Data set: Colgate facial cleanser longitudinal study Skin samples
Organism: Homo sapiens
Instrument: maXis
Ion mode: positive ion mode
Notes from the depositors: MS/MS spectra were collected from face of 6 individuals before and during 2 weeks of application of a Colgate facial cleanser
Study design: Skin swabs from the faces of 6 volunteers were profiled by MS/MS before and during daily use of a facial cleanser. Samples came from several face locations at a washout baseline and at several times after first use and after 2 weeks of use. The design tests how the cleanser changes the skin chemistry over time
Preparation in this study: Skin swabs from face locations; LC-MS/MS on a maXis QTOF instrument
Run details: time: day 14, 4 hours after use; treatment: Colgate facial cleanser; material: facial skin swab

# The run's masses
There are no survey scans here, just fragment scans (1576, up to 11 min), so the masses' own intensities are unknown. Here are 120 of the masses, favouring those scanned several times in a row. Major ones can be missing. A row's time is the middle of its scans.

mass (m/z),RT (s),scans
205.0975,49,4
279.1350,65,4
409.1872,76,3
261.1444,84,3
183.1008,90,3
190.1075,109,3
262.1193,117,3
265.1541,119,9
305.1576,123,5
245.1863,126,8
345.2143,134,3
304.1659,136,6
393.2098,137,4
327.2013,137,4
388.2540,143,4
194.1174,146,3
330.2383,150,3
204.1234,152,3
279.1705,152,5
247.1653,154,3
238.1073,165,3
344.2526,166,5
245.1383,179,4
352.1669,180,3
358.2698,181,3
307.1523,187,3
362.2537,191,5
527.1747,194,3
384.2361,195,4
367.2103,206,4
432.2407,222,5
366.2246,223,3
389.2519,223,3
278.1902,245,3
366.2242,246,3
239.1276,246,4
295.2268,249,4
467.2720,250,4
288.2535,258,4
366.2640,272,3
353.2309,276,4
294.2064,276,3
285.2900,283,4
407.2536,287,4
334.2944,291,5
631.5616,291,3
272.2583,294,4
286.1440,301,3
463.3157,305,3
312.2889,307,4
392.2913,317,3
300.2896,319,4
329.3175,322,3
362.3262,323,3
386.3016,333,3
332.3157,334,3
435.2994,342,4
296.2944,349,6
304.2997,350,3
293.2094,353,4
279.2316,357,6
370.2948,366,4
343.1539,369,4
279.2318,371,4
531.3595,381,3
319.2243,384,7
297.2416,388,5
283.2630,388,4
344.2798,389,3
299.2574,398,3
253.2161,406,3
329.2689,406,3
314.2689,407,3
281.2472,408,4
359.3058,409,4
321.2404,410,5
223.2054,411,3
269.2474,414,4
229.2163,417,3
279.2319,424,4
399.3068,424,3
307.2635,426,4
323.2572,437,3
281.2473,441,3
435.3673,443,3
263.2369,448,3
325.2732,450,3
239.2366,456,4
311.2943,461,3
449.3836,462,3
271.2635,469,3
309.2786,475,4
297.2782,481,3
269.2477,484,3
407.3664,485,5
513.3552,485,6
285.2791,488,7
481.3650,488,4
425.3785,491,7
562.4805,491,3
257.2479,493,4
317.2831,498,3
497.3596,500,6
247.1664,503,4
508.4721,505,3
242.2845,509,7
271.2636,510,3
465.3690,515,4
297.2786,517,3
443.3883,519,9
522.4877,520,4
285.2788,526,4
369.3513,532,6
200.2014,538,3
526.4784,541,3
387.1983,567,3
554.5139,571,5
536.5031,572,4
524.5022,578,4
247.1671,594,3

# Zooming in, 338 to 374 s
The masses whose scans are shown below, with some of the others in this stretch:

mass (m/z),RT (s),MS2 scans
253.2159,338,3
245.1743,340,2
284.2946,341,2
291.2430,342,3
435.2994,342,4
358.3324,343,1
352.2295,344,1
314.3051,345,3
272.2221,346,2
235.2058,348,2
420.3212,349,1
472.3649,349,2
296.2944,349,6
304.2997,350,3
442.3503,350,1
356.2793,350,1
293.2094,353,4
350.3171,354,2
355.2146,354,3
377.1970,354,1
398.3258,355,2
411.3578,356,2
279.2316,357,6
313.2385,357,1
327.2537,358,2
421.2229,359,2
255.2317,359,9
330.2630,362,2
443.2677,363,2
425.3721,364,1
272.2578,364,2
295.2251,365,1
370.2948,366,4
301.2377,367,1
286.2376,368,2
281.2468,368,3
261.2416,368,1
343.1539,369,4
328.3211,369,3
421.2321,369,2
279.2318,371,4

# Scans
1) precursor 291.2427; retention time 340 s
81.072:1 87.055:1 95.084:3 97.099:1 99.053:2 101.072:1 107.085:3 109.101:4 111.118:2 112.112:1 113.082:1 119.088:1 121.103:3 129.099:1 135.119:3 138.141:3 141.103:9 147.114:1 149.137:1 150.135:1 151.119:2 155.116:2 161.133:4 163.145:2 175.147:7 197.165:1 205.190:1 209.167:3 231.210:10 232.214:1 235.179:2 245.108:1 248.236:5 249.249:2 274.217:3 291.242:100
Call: Ion C18H31N2O+, likely [M+H]+ of C18H30N2O; structure open.
Peak assignments: 291.242 C18H31N2O+ (precursor); 274.217 C18H28NO+ (loss of NH3); 248.236 C17H30N+ (loss of HNCO); 235.179 C14H23N2O+ (loss of C4H8); 231.210 C17H27+ (loss of CH4N2O); 209.167 C12H21N2O+ (loss of C6H10); 197.165 C11H21N2O+ (loss of C7H10); 175.147 C13H19+ (loss of C5H12N2O); 161.133 C12H17+ (loss of C6H14N2O); 141.103 C7H13N2O+ (loss of C11H18); 112.112 C7H14N+ (loss of C11H17NO); 111.118 C8H15+ (loss of C10H16N2O); 109.101 C8H13+ (loss of C10H18N2O); 107.085 C8H11+ (loss of C10H20N2O); 101.072 C4H9N2O+ (loss of C14H22); 87.055 C3H7N2O+

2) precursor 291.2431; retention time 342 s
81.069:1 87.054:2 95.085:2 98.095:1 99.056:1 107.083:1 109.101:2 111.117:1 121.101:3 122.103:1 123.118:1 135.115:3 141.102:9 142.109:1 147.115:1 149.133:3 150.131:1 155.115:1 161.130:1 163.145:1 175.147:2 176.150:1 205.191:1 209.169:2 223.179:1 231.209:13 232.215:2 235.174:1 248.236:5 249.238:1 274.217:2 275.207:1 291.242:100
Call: Ion C18H31N2O+, likely [M+H]+ of C18H30N2O; structure open.
Peak assignments: 291.242 C18H31N2O+ (precursor); 274.217 C18H28NO+ (loss of NH3); 248.236 C17H30N+ (loss of HNCO); 231.209 C17H27+ (loss of CH4N2O); 223.179 C13H23N2O+ (loss of C5H8); 175.147 C13H19+ (loss of C5H12N2O); 149.133 C11H17+ (loss of C7H14N2O); 141.102 C7H13N2O+ (loss of C11H18); 123.118 C9H15+ (loss of C9H16N2O); 121.101 C9H13+ (loss of C9H18N2O); 111.117 C8H15+ (loss of C10H16N2O); 109.101 C8H13+ (loss of C10H18N2O); 99.056 C4H7N2O+ (loss of C14H24); 98.095 C6H12N+ (loss of C12H19NO); 95.085 C7H11+ (loss of C11H20N2O); 87.054 C3H7N2O+; 81.069 C6H9+

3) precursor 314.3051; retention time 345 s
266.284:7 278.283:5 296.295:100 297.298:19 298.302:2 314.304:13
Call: Ion C19H40NO2+, likely [M+H]+ of C19H39NO2; structure open.
Peak assignments: 314.304 C19H40NO2+ (precursor); 296.295 C19H38NO+ (loss of H2O); 278.283 C19H36N+ (loss of 2 H2O); 266.284 C18H36N+ (loss of CH4O2)

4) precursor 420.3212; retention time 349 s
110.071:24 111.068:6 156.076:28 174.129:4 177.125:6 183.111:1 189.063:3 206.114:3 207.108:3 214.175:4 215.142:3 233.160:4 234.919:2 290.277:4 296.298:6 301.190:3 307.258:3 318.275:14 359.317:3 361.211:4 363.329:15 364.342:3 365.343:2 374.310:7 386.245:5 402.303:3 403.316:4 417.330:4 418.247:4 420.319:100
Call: Ion C24H42N3O3+, likely [M+H]+ of C24H41N3O3; structure open. Class: Carboxylic acids and derivatives.
Peak assignments: 420.319 C24H42N3O3+ (precursor); 318.275 C16H36N3O3+ (loss of C8H6); 174.129 C12H16N+; 156.076 C6H10N3O2+; 110.071 C5H8N3+

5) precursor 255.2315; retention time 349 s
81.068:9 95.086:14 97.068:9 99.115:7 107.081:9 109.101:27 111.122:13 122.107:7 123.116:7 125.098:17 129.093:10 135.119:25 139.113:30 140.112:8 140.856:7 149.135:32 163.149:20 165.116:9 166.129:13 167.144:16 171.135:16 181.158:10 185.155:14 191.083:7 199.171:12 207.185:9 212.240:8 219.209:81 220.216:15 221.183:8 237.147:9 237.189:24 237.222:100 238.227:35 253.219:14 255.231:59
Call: Ion formula C16H31O2+; adduct and structure open.
Peak assignments: 255.231 C16H31O2+ (precursor); 237.222 C16H29O+ (loss of H2O); 219.209 C16H27+ (loss of 2 H2O); 185.155 C11H21O2+ (loss of C5H10); 181.158 C12H21O+ (loss of C4H10O); 167.144 C11H19O+ (loss of C5H12O); 139.113 C9H15O+ (loss of C7H16O); 123.116 C9H15+ (loss of C7H16O2); 109.101 C8H13+ (loss of C8H18O2); 95.086 C7H11+ (loss of C9H20O2)

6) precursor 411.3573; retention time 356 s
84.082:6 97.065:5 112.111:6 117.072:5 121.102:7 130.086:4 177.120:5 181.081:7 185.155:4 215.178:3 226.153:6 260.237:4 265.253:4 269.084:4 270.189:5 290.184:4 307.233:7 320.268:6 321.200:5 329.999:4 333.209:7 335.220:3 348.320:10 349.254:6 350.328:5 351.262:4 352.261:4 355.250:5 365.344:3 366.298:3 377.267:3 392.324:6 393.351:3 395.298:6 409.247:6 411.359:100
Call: Neutral losses: C2H7N to 366.298. By mass alone: 121.102 C9H13+, 112.111 C7H14N+, 84.082 C5H10N+. Often a marker: 84.082 (lysine or pipecolate immonium); isomers are possible. Formula: undetermined. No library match.

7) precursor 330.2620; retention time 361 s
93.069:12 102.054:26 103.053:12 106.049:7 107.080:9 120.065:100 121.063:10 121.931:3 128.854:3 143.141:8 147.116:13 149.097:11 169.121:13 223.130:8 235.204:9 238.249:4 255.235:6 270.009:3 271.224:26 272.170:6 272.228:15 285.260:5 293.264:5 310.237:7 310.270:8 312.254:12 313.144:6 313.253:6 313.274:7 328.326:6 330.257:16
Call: Ion C18H36NO4+, likely [M+H]+ of C18H35NO4; structure open. Class: Carboxylic acids and derivatives.
Peak assignments: 312.254 C18H34NO3+ (loss of H2O); 149.097 C10H13O+; 147.116 C11H15+; 120.065 C4H10NO3+; 106.049 C3H8NO3+; 103.053 C8H7+; 102.054 C4H8NO2+; 93.069 C7H9+
Structure candidates for C18H35NO4 [M+H]+, most likely first: 20% Thr-C14:0, CCCCCCCCCCCCCC(=O)NC(C(=O)O)C(C)O; 80% something else

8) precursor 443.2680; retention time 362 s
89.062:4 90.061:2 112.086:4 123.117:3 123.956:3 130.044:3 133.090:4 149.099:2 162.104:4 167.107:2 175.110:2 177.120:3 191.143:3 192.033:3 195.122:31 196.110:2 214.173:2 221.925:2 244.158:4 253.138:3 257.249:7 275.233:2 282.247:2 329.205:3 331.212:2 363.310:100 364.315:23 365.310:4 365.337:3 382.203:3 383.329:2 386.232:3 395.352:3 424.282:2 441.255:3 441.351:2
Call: [M+H]+ of C20H42O8S; probably CCCCCCCCCCCCOCCOCCOCCOCCOS(=O)(=O)O or a near isomer. Class: Organic sulfuric acids and derivatives.
Peak assignments: 363.310 C20H43O5+ (loss of SO3); 257.249 C16H33O2+ (loss of C4H10O6S); 195.122 C8H19O5+

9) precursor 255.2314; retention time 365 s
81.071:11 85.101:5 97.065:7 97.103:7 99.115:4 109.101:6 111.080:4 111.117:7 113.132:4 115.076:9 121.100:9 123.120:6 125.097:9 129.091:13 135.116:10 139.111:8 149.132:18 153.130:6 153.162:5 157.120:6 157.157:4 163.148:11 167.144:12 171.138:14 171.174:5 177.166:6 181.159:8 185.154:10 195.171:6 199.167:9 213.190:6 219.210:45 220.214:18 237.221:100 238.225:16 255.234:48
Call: Likely the lipid FA 16:1 (C16H30O2, [M+H]+).
Peak assignments: 255.234 C16H31O2+ (precursor); 237.221 C16H29O+ (loss of H2O); 219.210 C16H27+ (loss of 2 H2O); 185.154 C11H21O2+ (loss of C5H10); 181.159 C12H21O+ (loss of C4H10O); 171.174 C11H23O+ (loss of C5H8O); 171.138 C10H19O2+ (loss of C6H12); 167.144 C11H19O+ (loss of C5H12O); 139.111 C9H15O+ (loss of C7H16O); 135.116 C10H15+; 129.091 C7H13O2+ (loss of C9H18); 125.097 C8H13O+ (loss of C8H18O); 121.100 C9H13+; 115.076 C6H11O2+ (loss of C10H20); 113.132 C8H17+ (loss of C8H14O2); 111.117 C8H15+ (loss of C8H16O2); 111.080 C7H11O+ (loss of C9H20O); 109.101 C8H13+ (loss of C8H18O2); 97.103 C7H13+ (loss of C9H18O2); 97.065 C6H9O+ (loss of C10H22O); 85.101 C6H13+ (loss of C10H18O2); 81.071 C6H9+ (loss of C10H22O2)

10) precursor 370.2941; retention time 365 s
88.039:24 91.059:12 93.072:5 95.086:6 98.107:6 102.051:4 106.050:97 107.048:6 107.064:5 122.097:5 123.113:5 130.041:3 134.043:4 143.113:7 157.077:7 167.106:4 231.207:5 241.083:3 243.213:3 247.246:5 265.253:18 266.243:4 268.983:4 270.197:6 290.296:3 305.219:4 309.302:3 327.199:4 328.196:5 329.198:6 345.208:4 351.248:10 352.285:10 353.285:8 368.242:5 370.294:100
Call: Ion formula C21H40NO4+; adduct and structure open.
Peak assignments: 370.294 C21H40NO4+ (precursor); 352.285 C21H38NO3+ (loss of H2O); 265.253 C18H33O+ (loss of C3H7NO3); 122.097 C8H12N+; 106.050 C3H8NO3+; 95.086 C7H11+; 88.039 C3H6NO2+

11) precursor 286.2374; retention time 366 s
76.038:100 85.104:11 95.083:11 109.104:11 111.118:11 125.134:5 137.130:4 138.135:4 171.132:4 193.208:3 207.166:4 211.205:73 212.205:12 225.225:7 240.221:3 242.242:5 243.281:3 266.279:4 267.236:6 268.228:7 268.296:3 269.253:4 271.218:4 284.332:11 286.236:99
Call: [M+H]+ of C16H31NO3; a weak lead is Gly-C14:0, CCCCCCCCCCCCCC(=O)NCC(=O)O or something close to it. Class: Carboxylic acids and derivatives. A better scan would help confirm this.
Peak assignments: 286.236 C16H32NO3+ (precursor); 268.228 C16H30NO2+ (loss of H2O); 211.205 C14H27O+ (loss of C2H5NO2); 76.038 C2H6NO2+

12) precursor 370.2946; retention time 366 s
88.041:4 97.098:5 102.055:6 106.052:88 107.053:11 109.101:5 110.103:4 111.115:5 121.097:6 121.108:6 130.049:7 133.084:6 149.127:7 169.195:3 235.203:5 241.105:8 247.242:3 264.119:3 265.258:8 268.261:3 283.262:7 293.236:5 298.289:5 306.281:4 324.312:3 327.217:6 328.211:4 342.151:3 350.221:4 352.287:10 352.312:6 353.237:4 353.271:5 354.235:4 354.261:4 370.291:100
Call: By mass alone: 121.097 C4H13N2O2+, 102.055 C4H8NO2+. Formula: undetermined. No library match.

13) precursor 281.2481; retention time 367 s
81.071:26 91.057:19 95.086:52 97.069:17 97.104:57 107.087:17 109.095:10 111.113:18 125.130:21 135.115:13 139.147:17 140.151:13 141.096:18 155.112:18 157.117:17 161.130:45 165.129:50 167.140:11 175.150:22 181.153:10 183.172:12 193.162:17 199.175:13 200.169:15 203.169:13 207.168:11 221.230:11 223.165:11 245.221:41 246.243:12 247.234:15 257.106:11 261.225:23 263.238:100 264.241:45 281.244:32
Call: Tentatively the lipid FA 18:2 (C18H32O2, [M+H]+). Much of the strong signal is not assigned to this ion.

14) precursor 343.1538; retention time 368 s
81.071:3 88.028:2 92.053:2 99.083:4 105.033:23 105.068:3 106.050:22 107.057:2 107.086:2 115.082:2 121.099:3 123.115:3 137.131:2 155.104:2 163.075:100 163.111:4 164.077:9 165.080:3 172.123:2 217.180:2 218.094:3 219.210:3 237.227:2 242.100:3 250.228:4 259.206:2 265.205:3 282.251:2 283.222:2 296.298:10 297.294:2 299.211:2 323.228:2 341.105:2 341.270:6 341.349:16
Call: [M+H]+ of C20H22O5; best candidate, uncertain: Di(propylene glycol) dibenzoate, CC(COCC(C)OC(=O)c1ccccc1)OC(=O)c1ccccc1. Class: Benzene and substituted derivatives.
Peak assignments: 163.075 C10H11O2+ (loss of C10H12O3); 105.033 C7H5O+
Structure candidates for C20H22O5 [M+H]+, most likely first: 52% Di(propylene glycol) dibenzoate, CC(COCC(C)OC(=O)c1ccccc1)OC(=O)c1ccccc1; 8% 2-(2-benzoyloxypropoxy)propyl benzoate, CC(COC(=O)c1ccccc1)OCC(C)OC(=O)c1ccccc1; 6% 3-(3-benzoyloxypropoxy)propyl benzoate, O=C(OCCCOCCCOC(=O)c1ccccc1)c1ccccc1; 34% something else

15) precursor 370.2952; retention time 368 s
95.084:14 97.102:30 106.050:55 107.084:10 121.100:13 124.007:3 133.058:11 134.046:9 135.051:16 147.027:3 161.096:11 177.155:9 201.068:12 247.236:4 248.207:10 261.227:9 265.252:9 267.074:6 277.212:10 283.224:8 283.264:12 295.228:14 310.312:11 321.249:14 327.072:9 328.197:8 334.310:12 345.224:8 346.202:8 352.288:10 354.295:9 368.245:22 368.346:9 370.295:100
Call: Ion formula probably C21H40NO4+.

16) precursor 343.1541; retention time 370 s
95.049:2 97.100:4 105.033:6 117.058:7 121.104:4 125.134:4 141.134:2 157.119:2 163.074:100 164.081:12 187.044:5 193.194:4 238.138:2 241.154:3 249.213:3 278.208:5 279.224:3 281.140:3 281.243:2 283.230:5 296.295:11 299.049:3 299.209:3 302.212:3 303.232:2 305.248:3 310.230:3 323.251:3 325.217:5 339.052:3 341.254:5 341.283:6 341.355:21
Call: Ion formula C20H23O5+; adduct and structure open.

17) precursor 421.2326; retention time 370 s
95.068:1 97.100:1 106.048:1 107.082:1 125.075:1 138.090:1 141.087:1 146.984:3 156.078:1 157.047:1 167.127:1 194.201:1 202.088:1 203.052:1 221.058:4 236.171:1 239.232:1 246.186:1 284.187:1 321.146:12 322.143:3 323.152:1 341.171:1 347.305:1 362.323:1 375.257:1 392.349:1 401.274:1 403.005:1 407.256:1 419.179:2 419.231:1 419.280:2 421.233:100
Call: [M+Na]+ of C18H39O7P; best candidate, uncertain: Tri(butoxyethyl)phosphate, CCCCOCCOP(=O)(OCCOCCCC)OCCOCCCC. Class: Organic phosphoric acids and derivatives.
Peak assignments: 421.233 C18H39NaO7P+ (precursor); 341.171 C14H30O7P+ (loss of C4H9Na); 321.146 C12H27NaO6P+ (loss of C6H12O); 157.047 C5H10NaO4+; 146.984 C4H4O4P+; 97.100 C7H13+
Structure candidates for C18H39O7P [M+Na]+, most likely first: 67% Tri(butoxyethyl)phosphate, CCCCOCCOP(=O)(OCCOCCCC)OCCOCCCC; 33% something else

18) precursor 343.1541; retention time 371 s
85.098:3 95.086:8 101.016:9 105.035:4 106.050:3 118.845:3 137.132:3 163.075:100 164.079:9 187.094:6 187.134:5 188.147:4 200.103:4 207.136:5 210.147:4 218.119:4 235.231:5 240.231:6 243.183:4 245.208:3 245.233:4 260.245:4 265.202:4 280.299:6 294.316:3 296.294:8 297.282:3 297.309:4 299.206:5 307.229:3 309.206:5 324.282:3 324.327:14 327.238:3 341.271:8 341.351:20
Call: [M+H]+ of C20H22O5; best candidate, uncertain: Di(propylene glycol) dibenzoate, CC(COCC(C)OC(=O)c1ccccc1)OC(=O)c1ccccc1.
Peak assignments: 207.136 C13H19O2+ (loss of C7H4O3); 163.075 C10H11O2+ (loss of C10H12O3); 105.035 C7H5O+; 95.086 C7H11+
Structure candidates for C20H22O5 [M+H]+, most likely first: 70% Di(propylene glycol) dibenzoate, CC(COCC(C)OC(=O)c1ccccc1)OC(=O)c1ccccc1; 3% 2-(2-benzoyloxypropoxy)propyl benzoate, CC(COC(=O)c1ccccc1)OCC(C)OC(=O)c1ccccc1; 27% something else

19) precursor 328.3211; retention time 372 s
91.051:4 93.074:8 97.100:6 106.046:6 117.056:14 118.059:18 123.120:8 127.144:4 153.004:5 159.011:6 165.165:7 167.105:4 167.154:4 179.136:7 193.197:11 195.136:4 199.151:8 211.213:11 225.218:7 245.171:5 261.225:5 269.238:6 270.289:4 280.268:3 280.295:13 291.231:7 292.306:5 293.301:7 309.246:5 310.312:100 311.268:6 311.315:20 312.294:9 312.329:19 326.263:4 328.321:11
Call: Ion C20H42NO2+, likely [M+H]+ of C20H41NO2; structure open.

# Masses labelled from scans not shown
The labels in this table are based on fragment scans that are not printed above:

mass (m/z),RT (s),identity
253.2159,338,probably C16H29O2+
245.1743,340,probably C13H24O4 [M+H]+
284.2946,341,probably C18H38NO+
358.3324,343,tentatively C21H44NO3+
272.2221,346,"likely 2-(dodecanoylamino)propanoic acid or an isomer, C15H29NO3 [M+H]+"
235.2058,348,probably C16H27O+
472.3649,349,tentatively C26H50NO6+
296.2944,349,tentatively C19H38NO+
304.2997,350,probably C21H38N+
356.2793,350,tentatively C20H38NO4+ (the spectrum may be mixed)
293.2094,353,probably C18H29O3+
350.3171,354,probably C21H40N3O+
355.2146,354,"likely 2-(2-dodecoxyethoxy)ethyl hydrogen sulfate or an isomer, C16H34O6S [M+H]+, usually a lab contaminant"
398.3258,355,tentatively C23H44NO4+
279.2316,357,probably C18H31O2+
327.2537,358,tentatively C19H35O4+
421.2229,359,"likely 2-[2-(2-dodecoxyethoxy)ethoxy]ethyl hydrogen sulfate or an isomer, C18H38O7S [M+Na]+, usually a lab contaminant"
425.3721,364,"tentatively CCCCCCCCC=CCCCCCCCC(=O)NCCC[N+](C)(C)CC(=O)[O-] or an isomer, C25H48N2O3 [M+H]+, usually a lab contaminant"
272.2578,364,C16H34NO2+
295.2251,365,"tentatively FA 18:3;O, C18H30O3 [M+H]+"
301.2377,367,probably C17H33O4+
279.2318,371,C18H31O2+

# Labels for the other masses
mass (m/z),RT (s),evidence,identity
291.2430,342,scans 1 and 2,probably C18H30N2O [M+H]+
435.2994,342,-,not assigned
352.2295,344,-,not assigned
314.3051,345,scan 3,probably C19H39NO2 [M+H]+
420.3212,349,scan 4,probably C24H41N3O3 [M+H]+
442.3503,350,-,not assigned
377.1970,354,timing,"probably [M+Na]+ of the molecule that gives 355.2146 (likely 2-(2-dodecoxyethoxy)ethyl hydrogen sulfate or an isomer), usually a lab contaminant"
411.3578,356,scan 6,not assigned
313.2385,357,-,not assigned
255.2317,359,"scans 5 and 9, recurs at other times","likely FA 16:1, C16H30O2 [M+H]+ (perhaps background, or a peak's tail)"
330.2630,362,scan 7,probably C18H35NO4 [M+H]+
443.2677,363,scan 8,"likely CCCCCCCCCCCCOCCOCCOCCOCCOS(=O)(=O)O or an isomer, C20H42O8S [M+H]+, usually a lab contaminant"
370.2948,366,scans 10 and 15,C21H40NO4+
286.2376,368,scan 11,"tentatively Gly-C14:0 or an isomer, C16H31NO3 [M+H]+"
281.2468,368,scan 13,"tentatively FA 18:2, C18H32O2 [M+H]+ (the spectrum may be mixed)"
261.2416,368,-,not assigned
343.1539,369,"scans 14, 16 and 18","tentatively Di(propylene glycol) dibenzoate, C20H22O5 [M+H]+, usually a lab contaminant"
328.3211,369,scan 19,probably C20H41NO2 [M+H]+
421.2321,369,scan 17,"tentatively Tri(butoxyethyl)phosphate, C18H39O7P [M+Na]+, usually a lab contaminant"

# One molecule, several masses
- At 354 s, 2 masses probably come from one molecule, likely 2-(2-dodecoxyethoxy)ethyl hydrogen sulfate or an isomer (C16H34O6S), usually a lab contaminant: 355.2146 [M+H]+ and 377.1970 [M+Na]+.